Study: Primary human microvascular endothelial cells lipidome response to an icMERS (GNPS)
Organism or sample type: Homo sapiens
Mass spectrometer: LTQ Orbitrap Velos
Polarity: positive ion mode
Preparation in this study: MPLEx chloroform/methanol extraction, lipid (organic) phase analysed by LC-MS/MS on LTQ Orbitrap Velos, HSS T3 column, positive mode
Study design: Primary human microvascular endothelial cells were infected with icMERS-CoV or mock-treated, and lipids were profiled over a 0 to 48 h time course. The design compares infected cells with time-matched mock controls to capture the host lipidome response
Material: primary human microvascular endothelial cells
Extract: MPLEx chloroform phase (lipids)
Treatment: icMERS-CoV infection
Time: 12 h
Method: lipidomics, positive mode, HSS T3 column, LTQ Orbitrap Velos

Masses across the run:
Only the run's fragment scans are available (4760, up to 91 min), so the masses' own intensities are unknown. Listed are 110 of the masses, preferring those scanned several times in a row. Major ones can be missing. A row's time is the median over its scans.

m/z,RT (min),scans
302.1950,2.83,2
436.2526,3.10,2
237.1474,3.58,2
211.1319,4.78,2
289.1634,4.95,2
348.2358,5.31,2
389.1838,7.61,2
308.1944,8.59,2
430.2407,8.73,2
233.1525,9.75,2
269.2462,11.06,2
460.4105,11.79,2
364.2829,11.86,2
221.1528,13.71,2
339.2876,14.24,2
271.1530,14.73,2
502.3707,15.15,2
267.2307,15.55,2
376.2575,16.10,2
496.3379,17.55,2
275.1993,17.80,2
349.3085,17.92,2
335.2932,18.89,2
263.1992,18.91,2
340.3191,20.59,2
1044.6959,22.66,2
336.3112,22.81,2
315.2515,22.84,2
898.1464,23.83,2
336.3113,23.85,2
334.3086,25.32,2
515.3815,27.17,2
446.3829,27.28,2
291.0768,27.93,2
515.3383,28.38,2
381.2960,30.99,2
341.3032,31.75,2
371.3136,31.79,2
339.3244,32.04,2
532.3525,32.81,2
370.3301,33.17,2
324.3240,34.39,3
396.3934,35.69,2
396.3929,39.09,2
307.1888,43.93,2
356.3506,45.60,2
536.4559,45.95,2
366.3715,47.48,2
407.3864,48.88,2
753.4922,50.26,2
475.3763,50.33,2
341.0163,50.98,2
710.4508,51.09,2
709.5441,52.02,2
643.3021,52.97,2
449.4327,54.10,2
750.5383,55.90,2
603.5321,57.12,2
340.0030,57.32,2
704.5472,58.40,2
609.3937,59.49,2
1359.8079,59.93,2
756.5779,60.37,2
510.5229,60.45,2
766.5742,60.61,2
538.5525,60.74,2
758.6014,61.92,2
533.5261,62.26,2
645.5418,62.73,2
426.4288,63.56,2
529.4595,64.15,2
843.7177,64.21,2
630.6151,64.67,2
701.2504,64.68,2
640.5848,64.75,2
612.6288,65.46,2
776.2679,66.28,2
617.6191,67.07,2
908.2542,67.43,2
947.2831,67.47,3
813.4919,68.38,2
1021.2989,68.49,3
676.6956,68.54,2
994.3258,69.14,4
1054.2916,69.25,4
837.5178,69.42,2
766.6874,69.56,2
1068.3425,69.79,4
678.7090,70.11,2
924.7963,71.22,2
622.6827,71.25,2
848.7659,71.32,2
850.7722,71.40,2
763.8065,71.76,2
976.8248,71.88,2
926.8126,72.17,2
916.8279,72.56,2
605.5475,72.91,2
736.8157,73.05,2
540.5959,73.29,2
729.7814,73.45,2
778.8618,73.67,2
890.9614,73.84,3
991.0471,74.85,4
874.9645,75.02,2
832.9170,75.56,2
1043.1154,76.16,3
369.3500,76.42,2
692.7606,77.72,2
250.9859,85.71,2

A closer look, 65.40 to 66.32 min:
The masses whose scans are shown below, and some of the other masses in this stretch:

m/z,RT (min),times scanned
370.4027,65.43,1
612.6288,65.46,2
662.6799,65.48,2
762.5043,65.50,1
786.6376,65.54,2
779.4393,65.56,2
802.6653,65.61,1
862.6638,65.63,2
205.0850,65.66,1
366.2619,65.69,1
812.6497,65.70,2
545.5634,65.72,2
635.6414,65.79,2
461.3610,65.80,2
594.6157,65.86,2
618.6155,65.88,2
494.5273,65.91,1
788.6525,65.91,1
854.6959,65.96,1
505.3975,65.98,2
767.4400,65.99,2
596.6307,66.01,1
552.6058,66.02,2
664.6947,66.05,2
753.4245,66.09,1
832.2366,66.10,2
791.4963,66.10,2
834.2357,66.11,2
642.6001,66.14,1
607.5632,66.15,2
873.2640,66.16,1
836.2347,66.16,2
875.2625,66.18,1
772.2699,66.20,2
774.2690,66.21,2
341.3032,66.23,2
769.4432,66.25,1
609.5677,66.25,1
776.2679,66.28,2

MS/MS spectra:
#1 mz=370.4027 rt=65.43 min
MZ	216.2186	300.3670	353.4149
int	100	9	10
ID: Ion formula C24H52NO+; adduct and structure open. A better scan would help confirm this.

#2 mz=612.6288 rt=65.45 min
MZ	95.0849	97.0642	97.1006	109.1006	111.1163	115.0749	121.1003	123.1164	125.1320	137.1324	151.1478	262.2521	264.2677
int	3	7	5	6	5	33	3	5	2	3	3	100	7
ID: Formula candidates: C39H82NO3+, score 0.36. Fragments with one fitting formula: 109.1006 C8H13+, 97.1006 C7H13+.

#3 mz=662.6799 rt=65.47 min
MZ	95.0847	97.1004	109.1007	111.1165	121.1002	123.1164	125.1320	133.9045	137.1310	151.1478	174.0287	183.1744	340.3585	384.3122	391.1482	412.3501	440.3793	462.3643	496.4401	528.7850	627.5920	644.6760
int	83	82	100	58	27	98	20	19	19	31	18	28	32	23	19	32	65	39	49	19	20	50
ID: Formula candidates: C44H88NO2+, score 0.57. Assuming C44H88NO2+: fragments: 183.1744 C12H23O+, 151.1478 C11H19+, 125.1320 C9H17+, 123.1164 C9H15+, 121.1002 C9H13+, 111.1165 C8H15+, 109.1007 C8H13+, 97.1004 C7H13+, 95.0847 C7H11+.

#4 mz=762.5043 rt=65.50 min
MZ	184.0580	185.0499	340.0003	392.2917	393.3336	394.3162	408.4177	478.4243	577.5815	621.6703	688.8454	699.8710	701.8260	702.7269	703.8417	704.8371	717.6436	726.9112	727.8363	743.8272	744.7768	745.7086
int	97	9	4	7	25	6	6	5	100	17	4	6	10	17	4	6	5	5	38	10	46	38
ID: Tentative composition C43H73NO8P+. Some main peaks are unassigned, so the spectrum may be mixed.

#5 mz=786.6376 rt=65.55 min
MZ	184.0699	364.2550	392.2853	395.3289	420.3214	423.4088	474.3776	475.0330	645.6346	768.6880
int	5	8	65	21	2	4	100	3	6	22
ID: Ion formula C45H89NO7P+; adduct and structure open. A better scan would help confirm this.

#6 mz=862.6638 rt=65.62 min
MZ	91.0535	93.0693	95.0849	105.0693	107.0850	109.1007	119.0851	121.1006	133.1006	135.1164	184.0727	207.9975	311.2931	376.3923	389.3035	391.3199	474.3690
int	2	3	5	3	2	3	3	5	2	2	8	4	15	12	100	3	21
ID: Ion formula C51H93NO7P+; adduct and structure open. Class: Glycerophospholipids.
Peaks: 389.3035: C25H41O3+ | 376.3923: C26H50N+ | 311.2931: C20H39O2+ | 184.0727: C5H15NO4P+ | 121.1006: C9H13+ | 95.0849: C7H11+

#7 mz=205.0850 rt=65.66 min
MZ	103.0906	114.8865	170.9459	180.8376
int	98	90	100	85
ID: Tentative composition C12H13O3+. A better scan would help confirm this.

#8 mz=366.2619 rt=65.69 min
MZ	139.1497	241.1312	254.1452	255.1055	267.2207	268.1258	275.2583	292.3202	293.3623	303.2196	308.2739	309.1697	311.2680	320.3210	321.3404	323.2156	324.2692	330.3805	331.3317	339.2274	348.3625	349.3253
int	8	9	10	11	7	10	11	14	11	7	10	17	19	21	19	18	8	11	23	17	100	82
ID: Tentative composition C21H36NO4+. A better scan would help confirm this.

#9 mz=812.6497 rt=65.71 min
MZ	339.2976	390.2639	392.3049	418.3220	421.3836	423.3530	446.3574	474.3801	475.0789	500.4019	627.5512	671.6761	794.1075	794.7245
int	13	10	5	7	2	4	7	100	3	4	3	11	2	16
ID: Ion C47H91NO7P+, likely [M+H]+ of C47H90NO7P; structure open. Class: Glycerophospholipids. A better scan would help confirm this.
Peaks: 390.2639: C23H36NO4+

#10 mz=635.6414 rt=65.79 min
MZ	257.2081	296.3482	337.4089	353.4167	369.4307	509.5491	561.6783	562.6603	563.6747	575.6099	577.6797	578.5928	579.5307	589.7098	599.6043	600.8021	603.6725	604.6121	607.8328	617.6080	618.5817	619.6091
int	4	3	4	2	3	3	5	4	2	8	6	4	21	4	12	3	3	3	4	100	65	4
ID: Reads as inorganic or metal-containing ion.

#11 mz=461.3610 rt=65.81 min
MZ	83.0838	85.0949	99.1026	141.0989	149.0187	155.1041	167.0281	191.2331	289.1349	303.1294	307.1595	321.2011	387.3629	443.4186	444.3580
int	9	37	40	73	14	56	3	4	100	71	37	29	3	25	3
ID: Ion formula C29H49O4+; adduct and structure open. A better scan would help confirm this. Some main peaks are unassigned, so the spectrum may be mixed.

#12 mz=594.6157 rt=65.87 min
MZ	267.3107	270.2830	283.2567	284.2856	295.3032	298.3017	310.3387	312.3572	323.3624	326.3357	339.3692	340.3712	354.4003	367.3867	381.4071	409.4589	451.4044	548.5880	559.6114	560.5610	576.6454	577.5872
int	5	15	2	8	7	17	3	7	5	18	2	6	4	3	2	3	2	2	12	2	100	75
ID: Tentative composition C39H80NO2+.

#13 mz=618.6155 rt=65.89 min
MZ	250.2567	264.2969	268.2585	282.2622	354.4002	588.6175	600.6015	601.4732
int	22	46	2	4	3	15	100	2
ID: Ion formula C41H80NO2+; adduct and structure open. A better scan would help confirm this.

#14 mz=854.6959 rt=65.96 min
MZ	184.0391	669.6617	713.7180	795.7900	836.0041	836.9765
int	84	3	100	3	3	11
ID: Tentatively the lipid PC O-42:3 (C50H96NO7P, [M+H]+).
Peaks: 713.7180: C49H93O2+ | 184.0391: C11H6NO2+

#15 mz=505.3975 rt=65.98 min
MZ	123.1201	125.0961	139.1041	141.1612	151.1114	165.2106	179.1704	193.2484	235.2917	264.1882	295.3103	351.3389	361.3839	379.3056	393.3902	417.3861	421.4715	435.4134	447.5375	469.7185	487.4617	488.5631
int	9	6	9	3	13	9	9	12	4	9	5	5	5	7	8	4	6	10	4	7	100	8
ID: Fragments with one fitting formula: 151.1114 C10H15O+, 125.0961 C8H13O+.

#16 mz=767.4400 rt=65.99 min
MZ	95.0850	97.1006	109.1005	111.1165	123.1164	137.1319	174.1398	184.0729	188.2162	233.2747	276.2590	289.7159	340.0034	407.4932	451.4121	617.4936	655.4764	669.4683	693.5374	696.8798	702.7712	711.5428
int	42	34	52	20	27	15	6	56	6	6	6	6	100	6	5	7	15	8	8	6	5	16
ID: Fragments with one fitting formula: 137.1319 C10H17+, 123.1164 C9H15+, 111.1165 C8H15+, 109.1005 C8H13+, 97.1006 C7H13+, 95.0850 C7H11+.

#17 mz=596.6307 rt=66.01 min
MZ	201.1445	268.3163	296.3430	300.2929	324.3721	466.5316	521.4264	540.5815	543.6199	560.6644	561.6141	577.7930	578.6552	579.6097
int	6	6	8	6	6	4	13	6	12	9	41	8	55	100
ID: Tentative composition C39H82NO2+.

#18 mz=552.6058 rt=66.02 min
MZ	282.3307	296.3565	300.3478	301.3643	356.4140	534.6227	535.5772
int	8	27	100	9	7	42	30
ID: Tentative composition C37H78NO+.

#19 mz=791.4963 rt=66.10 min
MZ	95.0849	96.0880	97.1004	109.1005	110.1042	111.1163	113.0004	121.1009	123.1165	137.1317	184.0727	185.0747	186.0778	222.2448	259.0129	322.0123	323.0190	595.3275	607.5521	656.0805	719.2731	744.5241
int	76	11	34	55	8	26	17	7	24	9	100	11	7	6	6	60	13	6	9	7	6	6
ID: Fragments with one fitting formula: 137.1317 C10H17+, 123.1165 C9H15+, 121.1009 C9H13+, 111.1163 C8H15+, 109.1005 C8H13+, 97.1004 C7H13+, 95.0849 C7H11+.

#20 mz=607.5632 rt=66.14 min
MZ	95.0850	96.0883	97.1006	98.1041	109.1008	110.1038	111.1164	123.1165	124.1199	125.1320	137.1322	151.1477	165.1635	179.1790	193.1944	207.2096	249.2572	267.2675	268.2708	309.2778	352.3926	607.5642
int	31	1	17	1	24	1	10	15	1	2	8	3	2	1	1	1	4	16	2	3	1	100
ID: Ion formula C39H75O4+; adduct and structure open. Class: Glycerolipids.
Peaks: 607.5642: C39H75O4+ precursor | 309.2778: C20H37O2+ | 267.2675: C18H35O+ | 249.2572: C18H33+ | 179.1790: C13H23+ | 165.1635: C12H21+ | 151.1477: C11H19+ | 137.1322: C10H17+ | 125.1320: C9H17+ | 123.1165: C9H15+ | 111.1164: C8H15+ | 109.1008: C8H13+ | 97.1006: C7H13+ | 95.0850: C7H11+

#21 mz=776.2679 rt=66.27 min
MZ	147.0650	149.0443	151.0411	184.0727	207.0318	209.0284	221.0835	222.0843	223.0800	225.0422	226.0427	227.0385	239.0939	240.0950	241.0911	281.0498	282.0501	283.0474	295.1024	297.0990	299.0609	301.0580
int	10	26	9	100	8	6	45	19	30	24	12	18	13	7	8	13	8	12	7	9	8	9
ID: Reads as siloxane background ion. A better scan would help confirm this.

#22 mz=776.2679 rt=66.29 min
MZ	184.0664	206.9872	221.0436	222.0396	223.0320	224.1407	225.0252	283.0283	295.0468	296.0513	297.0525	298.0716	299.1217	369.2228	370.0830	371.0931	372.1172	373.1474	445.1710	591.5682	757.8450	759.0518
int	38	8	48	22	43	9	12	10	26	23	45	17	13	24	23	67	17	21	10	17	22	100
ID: Reads as siloxane background ion. A better scan would help confirm this.

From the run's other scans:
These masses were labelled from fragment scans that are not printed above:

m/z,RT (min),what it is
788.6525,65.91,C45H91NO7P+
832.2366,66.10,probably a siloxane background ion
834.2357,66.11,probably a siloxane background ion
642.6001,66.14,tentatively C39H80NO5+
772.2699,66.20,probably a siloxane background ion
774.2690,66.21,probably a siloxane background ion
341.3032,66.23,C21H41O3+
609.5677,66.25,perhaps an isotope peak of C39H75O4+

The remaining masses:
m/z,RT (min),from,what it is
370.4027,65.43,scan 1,probably C24H52NO+
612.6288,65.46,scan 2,unknown
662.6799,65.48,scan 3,unknown
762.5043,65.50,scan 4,tentatively C43H73NO8P+ (the spectrum may be mixed)
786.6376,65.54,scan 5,probably C45H89NO7P+
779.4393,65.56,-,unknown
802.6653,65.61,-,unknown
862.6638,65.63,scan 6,C51H93NO7P+
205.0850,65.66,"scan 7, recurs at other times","tentatively C12H13O3+ (perhaps background, or a peak's tail)"
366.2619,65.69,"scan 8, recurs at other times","tentatively C21H36NO4+ (perhaps background, or a peak's tail)"
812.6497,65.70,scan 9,probably C47H90NO7P [M+H]+
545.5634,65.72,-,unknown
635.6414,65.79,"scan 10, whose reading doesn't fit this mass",unknown
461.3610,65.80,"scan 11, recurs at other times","probably C29H49O4+ (the spectrum may be mixed) (perhaps background, or a peak's tail)"
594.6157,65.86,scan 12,tentatively C39H80NO2+
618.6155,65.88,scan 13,probably C41H80NO2+
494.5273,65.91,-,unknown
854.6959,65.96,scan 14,"tentatively PC O-42:3, C50H96NO7P [M+H]+"
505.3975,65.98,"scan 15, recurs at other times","unknown (perhaps background, or a peak's tail)"
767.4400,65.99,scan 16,unknown
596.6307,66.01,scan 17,tentatively C39H82NO2+
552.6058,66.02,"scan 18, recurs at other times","tentatively C37H78NO+ (perhaps background, or a peak's tail)"
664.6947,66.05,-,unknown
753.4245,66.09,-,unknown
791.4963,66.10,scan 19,unknown
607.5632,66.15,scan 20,C39H75O4+
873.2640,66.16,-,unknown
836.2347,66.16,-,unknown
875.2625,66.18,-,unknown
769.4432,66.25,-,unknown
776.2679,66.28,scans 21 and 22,probably a siloxane background ion